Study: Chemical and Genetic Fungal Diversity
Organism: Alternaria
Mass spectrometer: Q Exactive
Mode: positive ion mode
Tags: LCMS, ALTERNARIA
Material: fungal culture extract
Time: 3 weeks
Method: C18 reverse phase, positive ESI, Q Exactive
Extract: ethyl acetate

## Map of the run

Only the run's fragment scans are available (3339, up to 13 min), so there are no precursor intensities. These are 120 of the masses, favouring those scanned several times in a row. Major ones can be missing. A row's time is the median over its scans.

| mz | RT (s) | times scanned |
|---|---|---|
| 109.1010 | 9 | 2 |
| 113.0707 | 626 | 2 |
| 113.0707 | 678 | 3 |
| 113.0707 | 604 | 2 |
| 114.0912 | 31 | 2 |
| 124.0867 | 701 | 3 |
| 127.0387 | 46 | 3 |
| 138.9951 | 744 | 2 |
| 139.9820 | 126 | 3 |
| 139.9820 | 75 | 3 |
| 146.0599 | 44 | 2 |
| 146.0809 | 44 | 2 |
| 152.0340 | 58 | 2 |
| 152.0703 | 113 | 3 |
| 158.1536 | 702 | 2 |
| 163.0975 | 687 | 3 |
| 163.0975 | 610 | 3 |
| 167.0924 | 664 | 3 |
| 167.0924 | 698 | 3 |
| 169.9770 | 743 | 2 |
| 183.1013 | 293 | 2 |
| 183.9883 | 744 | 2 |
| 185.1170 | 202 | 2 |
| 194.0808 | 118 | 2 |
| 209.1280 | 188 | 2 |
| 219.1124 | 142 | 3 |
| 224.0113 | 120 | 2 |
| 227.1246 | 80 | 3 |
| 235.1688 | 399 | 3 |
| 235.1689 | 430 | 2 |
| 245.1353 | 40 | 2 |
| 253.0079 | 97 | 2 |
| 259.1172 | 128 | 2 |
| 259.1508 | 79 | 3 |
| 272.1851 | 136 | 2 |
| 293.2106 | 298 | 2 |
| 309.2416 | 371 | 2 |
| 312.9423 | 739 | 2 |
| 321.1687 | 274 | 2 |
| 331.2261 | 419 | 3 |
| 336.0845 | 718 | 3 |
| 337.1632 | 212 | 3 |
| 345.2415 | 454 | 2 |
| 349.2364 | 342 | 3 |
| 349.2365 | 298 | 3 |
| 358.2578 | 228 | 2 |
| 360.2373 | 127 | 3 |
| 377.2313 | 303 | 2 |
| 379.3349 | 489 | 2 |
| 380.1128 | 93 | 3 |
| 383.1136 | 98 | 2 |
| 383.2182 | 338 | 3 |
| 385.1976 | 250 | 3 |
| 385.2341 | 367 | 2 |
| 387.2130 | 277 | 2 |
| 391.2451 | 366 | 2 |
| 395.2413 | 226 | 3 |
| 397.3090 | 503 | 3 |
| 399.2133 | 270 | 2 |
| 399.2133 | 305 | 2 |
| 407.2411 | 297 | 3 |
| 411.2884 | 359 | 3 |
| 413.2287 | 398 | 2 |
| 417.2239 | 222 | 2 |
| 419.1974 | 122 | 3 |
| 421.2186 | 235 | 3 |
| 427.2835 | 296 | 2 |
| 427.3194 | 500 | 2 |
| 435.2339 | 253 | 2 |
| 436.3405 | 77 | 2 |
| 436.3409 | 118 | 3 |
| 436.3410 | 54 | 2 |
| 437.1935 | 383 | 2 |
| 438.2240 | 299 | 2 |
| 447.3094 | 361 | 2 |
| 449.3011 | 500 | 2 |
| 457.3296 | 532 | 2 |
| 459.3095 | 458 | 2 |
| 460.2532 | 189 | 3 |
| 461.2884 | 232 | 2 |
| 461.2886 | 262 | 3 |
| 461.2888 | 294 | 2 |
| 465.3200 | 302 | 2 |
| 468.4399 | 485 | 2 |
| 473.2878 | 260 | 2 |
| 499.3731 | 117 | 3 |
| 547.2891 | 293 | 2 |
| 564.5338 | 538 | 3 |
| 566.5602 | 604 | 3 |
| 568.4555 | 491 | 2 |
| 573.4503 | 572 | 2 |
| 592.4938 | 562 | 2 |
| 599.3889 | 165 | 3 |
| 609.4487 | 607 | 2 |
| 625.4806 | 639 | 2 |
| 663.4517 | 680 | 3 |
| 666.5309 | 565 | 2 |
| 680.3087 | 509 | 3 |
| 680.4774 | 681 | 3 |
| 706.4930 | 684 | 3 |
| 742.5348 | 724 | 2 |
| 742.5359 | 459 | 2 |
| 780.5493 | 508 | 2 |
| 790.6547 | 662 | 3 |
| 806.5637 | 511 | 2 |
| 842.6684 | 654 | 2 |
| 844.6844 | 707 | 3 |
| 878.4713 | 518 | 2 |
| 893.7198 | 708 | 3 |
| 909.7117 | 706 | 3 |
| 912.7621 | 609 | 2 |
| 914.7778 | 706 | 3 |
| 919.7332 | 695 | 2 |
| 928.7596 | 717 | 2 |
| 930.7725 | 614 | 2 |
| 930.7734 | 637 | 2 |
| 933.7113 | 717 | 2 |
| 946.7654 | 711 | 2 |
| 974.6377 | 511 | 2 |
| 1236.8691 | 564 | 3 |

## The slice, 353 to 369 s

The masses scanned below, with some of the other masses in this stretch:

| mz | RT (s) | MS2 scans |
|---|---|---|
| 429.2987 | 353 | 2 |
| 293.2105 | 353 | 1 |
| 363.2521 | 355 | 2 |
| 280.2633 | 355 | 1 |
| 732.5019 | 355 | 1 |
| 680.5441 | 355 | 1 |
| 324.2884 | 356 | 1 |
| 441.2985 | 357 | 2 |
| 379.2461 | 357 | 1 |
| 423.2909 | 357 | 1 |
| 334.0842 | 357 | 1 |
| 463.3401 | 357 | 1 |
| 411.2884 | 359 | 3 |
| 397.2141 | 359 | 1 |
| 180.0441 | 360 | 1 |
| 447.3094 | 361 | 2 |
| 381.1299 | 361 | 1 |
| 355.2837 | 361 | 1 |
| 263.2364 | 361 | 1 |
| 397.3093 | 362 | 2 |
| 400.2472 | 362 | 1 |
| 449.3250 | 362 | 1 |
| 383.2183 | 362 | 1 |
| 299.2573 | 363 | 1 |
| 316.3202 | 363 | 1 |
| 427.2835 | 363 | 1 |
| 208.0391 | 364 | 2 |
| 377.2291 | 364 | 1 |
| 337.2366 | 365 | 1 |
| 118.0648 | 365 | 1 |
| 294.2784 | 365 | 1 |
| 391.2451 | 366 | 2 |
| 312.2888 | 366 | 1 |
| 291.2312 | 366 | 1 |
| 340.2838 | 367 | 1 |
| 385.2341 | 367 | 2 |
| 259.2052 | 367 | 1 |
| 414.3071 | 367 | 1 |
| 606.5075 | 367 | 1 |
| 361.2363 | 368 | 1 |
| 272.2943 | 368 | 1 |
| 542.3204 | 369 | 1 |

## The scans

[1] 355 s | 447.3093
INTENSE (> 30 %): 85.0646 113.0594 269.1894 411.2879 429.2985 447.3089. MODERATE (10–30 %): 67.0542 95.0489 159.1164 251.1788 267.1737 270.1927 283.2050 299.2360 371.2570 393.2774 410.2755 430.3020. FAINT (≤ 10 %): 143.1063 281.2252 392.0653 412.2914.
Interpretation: The ion is C27H43O5+. Likely class: Steroids and steroid derivatives.
Assigned peaks: 447.3089: precursor; 429.2985: C27H41O4+; 411.2879: C27H39O3+; 393.2774: C27H37O2+; 371.2570: C24H35O3+; 299.2360: C21H31O+; 283.2050: C20H27O+; 281.2252: C21H29+; 269.1894: C19H25O+; 159.1164: C12H15+; 143.1063: C8H15O2+; 113.0594: C6H9O2+; 95.0489: C6H7O+; 85.0646: C5H9O+; 67.0542: C5H7+

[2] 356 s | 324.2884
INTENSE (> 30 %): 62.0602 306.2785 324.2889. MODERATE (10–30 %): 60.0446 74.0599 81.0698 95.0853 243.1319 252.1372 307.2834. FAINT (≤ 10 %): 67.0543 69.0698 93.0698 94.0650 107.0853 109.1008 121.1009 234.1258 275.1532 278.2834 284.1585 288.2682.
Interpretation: The ion is C20H38NO2+.
Assigned peaks: 324.2889: precursor; 306.2785: C20H36NO+; 288.2682: C20H34N+; 278.2834: C19H36N+; 109.1008: C8H13+; 107.0853: C8H11+; 95.0853: C7H11+; 94.0650: C6H8N+; 93.0698: C7H9+; 81.0698: C6H9+; 74.0599: C3H8NO+; 69.0698: C5H9+; 67.0543: C5H7+; 62.0602: C2H8NO+; 60.0446: C2H6NO+

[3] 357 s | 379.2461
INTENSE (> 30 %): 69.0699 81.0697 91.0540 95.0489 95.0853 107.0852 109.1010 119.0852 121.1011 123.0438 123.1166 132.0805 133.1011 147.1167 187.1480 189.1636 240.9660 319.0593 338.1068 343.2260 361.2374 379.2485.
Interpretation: C22H35O5+; most likely C22H34O5 as [M+H]+. No structure assigned. Likely class: Prenol lipids.
Assigned peaks: 379.2485: precursor; 361.2374: C22H33O4+; 343.2260: C22H31O3+; 189.1636: C14H21+; 187.1480: C14H19+; 147.1167: C11H15+; 133.1011: C10H13+; 123.1166: C9H15+; 123.0438: C7H7O2+; 119.0852: C9H11+; 109.1010: C8H13+; 107.0852: C8H11+; 95.0853: C7H11+; 95.0489: C6H7O+; 91.0540: C7H7+; 81.0697: C6H9+; 69.0699: C5H9+

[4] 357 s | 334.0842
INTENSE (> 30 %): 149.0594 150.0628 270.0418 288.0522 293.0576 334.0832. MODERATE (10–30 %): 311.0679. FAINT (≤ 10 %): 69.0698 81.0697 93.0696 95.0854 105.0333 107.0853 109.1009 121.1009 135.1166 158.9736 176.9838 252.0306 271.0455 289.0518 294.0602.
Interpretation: Low-mass fragments fit 109.1009 C8H13+, 107.0853 C8H11+, 95.0854 C7H11+, 81.0697 C6H9+, 69.0698 C5H9+.

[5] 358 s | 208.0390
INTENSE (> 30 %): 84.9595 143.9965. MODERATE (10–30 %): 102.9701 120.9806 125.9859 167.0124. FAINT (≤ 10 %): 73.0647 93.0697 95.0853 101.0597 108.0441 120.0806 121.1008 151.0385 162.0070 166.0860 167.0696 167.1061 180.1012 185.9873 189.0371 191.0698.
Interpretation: Likely calcium adduct ion: CaC7H10N3O2+.

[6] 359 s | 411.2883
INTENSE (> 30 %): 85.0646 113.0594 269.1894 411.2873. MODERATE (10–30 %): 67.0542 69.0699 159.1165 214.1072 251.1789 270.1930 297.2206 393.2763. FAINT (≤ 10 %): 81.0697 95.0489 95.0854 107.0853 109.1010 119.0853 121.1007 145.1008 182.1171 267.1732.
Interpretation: The ion is C27H39O3+. Likely class: Steroids and steroid derivatives.
Assigned peaks: 411.2873: precursor; 297.2206: C21H29O+; 269.1894: C19H25O+; 267.1732: C19H23O+; 251.1789: C19H23+; 159.1165: C12H15+; 145.1008: C11H13+; 119.0853: C9H11+; 113.0594: C6H9O2+; 109.1010: C8H13+; 107.0853: C8H11+; 95.0854: C7H11+; 95.0489: C6H7O+; 85.0646: C5H9O+; 81.0697: C6H9+; 69.0699: C5H9+; 67.0542: C5H7+

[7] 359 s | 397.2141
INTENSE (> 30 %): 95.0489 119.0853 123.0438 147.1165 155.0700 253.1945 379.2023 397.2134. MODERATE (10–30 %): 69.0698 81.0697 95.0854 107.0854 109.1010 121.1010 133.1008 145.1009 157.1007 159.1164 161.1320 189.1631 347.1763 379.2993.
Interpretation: Low-mass fragments fit 161.1320 C12H17+, 159.1164 C12H15+, 157.1007 C12H13+, 155.0700 C8H11O3+, 147.1165 C11H15+, 145.1009 C11H13+, 133.1008 C10H13+, 123.0438 C7H7O2+, 119.0853 C9H11+, 109.1010 C8H13+, 107.0854 C8H11+, 95.0854 C7H11+, 95.0489 C6H7O+, 81.0697 C6H9+, 69.0698 C5H9+.

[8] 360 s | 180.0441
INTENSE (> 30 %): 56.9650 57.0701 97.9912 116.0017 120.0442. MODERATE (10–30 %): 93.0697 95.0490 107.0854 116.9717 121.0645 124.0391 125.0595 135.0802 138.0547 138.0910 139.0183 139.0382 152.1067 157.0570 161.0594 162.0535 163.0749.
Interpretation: Likely calcium adduct ion: CaC6H10N3O+. This scan alone may not settle the call.

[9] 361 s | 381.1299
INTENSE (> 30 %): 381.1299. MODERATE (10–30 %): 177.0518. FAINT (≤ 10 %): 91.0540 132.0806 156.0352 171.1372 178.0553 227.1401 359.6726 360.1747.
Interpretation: C20H22NaO6+; most likely C20H22O6 as [M+Na]+. No structure assigned.
Assigned peaks: 381.1299: precursor; 177.0518: C8H10NaO3+; 91.0540: C7H7+

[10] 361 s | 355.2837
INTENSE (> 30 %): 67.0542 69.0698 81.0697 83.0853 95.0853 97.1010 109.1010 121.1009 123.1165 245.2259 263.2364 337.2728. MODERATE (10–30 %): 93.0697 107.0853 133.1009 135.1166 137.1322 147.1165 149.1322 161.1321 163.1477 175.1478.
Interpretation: The ion is C21H39O4+.
Assigned peaks: 337.2728: C21H37O3+; 263.2364: C18H31O+; 245.2259: C18H29+; 175.1478: C13H19+; 163.1477: C12H19+; 161.1321: C12H17+; 149.1322: C11H17+; 147.1165: C11H15+; 137.1322: C10H17+; 135.1166: C10H15+; 133.1009: C10H13+; 123.1165: C9H15+; 109.1010: C8H13+; 107.0853: C8H11+; 97.1010: C7H13+; 95.0853: C7H11+; 93.0697: C7H9+; 83.0853: C6H11+; 81.0697: C6H9+; 69.0698: C5H9+; 67.0542: C5H7+

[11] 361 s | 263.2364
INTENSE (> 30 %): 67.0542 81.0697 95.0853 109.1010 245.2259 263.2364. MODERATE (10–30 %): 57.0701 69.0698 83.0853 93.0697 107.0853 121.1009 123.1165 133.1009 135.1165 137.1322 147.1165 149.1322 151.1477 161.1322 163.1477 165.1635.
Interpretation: The ion is C18H31O+. Likely class: Fatty Acyls.
Assigned peaks: 263.2364: precursor; 245.2259: C18H29+; 165.1635: C12H21+; 163.1477: C12H19+; 161.1322: C12H17+; 151.1477: C11H19+; 149.1322: C11H17+; 147.1165: C11H15+; 137.1322: C10H17+; 135.1165: C10H15+; 133.1009: C10H13+; 123.1165: C9H15+; 109.1010: C8H13+; 107.0853: C8H11+; 95.0853: C7H11+; 93.0697: C7H9+; 83.0853: C6H11+; 81.0697: C6H9+; 69.0698: C5H9+; 67.0542: C5H7+; 57.0701: C4H9+

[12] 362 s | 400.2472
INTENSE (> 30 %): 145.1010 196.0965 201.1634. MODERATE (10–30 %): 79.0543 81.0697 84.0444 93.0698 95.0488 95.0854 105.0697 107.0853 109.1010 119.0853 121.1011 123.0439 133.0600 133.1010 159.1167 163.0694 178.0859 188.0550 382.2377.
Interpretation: Level 3: C24H33NO4 | [M+H]+ | Altersetin or isomer | CC=CC=CC1C=CC2CC(C)CCC2C1(C)C(O)=C1C(=O)C(C(C)O)N=C1O Ambiguous: CC=CC=CC1C=CC2CC(C)CCC2C1(C)C(=O)c1c(O)[nH]c(C(C)O)c1O fits too.
Assigned peaks: 382.2377: C24H32NO3+; 201.1634: C15H21+; 196.0965: C10H14NO3+; 178.0859: C10H12NO2+; 159.1167: C12H15+; 145.1010: C11H13+; 133.1010: C10H13+; 119.0853: C9H11+; 109.1010: C8H13+; 107.0853: C8H11+; 105.0697: C8H9+; 95.0854: C7H11+; 93.0698: C7H9+; 84.0444: C4H6NO+; 81.0697: C6H9+; 79.0543: C6H7+

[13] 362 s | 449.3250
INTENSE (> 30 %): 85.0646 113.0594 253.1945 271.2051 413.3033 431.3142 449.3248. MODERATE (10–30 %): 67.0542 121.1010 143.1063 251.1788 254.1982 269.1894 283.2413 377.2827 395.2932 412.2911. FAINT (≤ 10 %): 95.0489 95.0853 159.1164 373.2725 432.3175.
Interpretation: Tentative composition C27H45O5+.
Assigned peaks: 449.3248: precursor; 431.3142: C27H43O4+; 413.3033: C27H41O3+; 395.2932: C27H39O2+; 377.2827: C27H37O+; 373.2725: C24H37O3+; 283.2413: C21H31+; 271.2051: C19H27O+; 159.1164: C12H15+; 143.1063: C8H15O2+; 113.0594: C6H9O2+; 95.0853: C7H11+; 95.0489: C6H7O+; 85.0646: C5H9O+; 67.0542: C5H7+

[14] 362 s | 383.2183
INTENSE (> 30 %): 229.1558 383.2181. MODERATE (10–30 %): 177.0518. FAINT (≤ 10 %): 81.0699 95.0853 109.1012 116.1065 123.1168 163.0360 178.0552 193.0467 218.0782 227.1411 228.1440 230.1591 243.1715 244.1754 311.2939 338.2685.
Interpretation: C22H32NaO4+; most likely C22H32O4 as [M+Na]+. No structure assigned. Likely class: Prenol lipids.
Assigned peaks: 383.2181: precursor; 243.1715: C15H24NaO+; 229.1558: C14H22NaO+; 193.0467: C8H10NaO4+; 177.0518: C8H10NaO3+

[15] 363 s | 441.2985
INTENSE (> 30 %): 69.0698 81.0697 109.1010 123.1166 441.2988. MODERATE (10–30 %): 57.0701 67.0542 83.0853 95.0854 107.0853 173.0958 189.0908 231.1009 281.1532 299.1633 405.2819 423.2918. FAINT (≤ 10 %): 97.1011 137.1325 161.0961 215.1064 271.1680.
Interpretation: The ion is C28H41O4+.
Assigned peaks: 441.2988: precursor; 299.1633: C19H23O3+; 281.1532: C19H21O2+; 271.1680: C18H23O2+; 231.1009: C14H15O3+; 215.1064: C14H15O2+; 189.0908: C12H13O2+; 173.0958: C12H13O+; 161.0961: C11H13O+; 137.1325: C10H17+; 123.1166: C9H15+; 109.1010: C8H13+; 107.0853: C8H11+; 97.1011: C7H13+; 95.0854: C7H11+; 83.0853: C6H11+; 81.0697: C6H9+; 69.0698: C5H9+; 67.0542: C5H7+; 57.0701: C4H9+

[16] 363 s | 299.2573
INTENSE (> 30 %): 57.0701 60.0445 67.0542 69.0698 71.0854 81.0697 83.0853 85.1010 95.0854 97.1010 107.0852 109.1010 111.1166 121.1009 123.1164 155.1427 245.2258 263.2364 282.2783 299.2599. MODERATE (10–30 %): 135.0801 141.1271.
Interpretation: C18H35O3+; most likely C18H34O3 as [M+H]+. No structure assigned.
Structure candidates for C18H34O3 [M+H]+, most likely first: 9-Oxooctadecanoic acid, CCCCCCCCCC(=O)CCCCCCCC(=O)O 0.46; 10-Oxooctadecanoic acid, CCCCCCCCC(=O)CCCCCCCCC(=O)O 0.05; FA 18:1+1O, CCCCCCCCC1OC1CCCCCCCC(=O)O 0.04; something else 0.45
Assigned peaks: 299.2599: precursor; 263.2364: C18H31O+; 245.2258: C18H29+; 155.1427: C10H19O+; 141.1271: C9H17O+; 135.0801: C9H11O+; 123.1164: C9H15+; 111.1166: C8H15+; 109.1010: C8H13+; 107.0852: C8H11+; 97.1010: C7H13+; 95.0854: C7H11+; 85.1010: C6H13+; 83.0853: C6H11+; 81.0697: C6H9+; 71.0854: C5H11+; 69.0698: C5H9+; 67.0542: C5H7+; 57.0701: C4H9+

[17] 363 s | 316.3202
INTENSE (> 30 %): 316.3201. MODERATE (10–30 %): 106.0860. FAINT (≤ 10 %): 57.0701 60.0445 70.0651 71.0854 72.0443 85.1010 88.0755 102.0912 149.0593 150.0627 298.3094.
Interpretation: The ion is C19H42NO2+.
Assigned peaks: 316.3201: precursor; 85.1010: C6H13+; 71.0854: C5H11+; 57.0701: C4H9+

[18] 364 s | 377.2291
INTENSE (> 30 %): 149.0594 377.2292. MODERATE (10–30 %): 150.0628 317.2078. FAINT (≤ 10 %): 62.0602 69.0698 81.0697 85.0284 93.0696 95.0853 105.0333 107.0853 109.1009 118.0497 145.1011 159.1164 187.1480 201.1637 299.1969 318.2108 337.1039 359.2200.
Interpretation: C20H34NaO5+; most likely C20H34O5 as [M+Na]+. No structure assigned.
Assigned peaks: 377.2292: precursor; 317.2078: C18H30NaO3+; 149.0594: C9H9O2+; 105.0333: C7H5O+; 81.0697: C6H9+

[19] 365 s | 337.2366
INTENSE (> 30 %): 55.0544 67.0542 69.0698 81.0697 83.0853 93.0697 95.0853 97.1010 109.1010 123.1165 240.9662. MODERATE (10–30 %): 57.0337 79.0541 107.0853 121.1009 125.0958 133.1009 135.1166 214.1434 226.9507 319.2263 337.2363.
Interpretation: The ion is C20H33O4+. This ion alone may not settle the call.
Assigned peaks: 337.2363: precursor; 319.2263: C20H31O3+; 135.1166: C10H15+; 133.1009: C10H13+; 125.0958: C8H13O+; 123.1165: C9H15+; 109.1010: C8H13+; 107.0853: C8H11+; 97.1010: C7H13+; 95.0853: C7H11+; 93.0697: C7H9+; 83.0853: C6H11+; 81.0697: C6H9+; 79.0541: C6H7+; 69.0698: C5H9+; 67.0542: C5H7+; 57.0337: C3H5O+; 55.0544: C4H7+

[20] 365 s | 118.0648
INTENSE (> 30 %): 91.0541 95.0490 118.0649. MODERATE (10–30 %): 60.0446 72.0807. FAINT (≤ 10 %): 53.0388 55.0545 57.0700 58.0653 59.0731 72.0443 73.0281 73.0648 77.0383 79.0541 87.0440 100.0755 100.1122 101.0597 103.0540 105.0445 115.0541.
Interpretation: Tentative composition C8H8N+.

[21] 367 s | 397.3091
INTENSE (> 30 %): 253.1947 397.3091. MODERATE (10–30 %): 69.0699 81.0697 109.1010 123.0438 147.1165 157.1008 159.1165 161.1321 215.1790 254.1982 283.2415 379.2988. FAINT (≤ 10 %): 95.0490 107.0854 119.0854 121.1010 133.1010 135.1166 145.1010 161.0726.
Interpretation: The ion is C27H41O2+.
Assigned peaks: 397.3091: precursor; 379.2988: C27H39O+; 283.2415: C21H31+; 253.1947: C19H25+; 215.1790: C16H23+; 161.1321: C12H17+; 159.1165: C12H15+; 157.1008: C12H13+; 147.1165: C11H15+; 145.1010: C11H13+; 135.1166: C10H15+; 133.1010: C10H13+; 123.0438: C7H7O2+; 119.0854: C9H11+; 109.1010: C8H13+; 107.0854: C8H11+; 95.0490: C6H7O+; 81.0697: C6H9+; 69.0699: C5H9+

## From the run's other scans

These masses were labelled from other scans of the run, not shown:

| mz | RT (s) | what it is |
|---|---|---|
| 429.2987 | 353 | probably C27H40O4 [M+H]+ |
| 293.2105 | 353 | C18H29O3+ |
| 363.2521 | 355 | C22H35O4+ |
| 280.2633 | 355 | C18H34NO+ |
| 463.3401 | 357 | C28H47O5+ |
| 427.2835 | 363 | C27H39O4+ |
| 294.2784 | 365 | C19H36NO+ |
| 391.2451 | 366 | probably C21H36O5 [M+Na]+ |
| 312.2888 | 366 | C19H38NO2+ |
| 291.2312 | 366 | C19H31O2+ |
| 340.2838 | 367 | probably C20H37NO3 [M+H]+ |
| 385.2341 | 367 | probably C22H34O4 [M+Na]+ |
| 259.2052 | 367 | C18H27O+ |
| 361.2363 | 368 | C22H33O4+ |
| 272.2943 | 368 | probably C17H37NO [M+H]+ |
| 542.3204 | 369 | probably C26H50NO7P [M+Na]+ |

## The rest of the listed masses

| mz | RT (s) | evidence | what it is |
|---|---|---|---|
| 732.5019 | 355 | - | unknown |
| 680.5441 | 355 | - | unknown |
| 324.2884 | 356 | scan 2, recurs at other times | C20H38NO2+ (perhaps background, or a peak's tail) |
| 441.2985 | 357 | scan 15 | C28H41O4+ |
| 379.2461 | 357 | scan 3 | probably C22H34O5 [M+H]+ |
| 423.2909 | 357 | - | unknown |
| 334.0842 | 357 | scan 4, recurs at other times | unknown (perhaps background, or a peak's tail) |
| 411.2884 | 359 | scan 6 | C27H39O3+ |
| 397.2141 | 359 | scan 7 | unknown |
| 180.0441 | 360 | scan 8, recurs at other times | probably a calcium adduct ion (perhaps background, or a peak's tail) |
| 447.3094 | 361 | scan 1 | C27H43O5+ |
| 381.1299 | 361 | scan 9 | probably C20H22O6 [M+Na]+ |
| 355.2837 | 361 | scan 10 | C21H39O4+ |
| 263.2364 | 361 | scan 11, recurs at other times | C18H31O+ (perhaps background, or a peak's tail) |
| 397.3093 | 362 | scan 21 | C27H41O2+ |
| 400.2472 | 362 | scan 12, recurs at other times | tentatively Altersetin or an isomer, C24H33NO4 [M+H]+ (perhaps background, or a peak's tail) |
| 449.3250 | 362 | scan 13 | tentatively C27H45O5+ |
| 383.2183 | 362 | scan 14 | probably C22H32O4 [M+Na]+ |
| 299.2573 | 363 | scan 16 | probably C18H34O3 [M+H]+ |
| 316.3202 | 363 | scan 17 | C19H42NO2+ |
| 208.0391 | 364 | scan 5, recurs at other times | probably a calcium adduct ion (perhaps background, or a peak's tail) |
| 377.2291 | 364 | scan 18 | probably C20H34O5 [M+Na]+ |
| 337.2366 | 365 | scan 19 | probably C20H33O4+ |
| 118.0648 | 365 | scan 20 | tentatively C8H8N+ |
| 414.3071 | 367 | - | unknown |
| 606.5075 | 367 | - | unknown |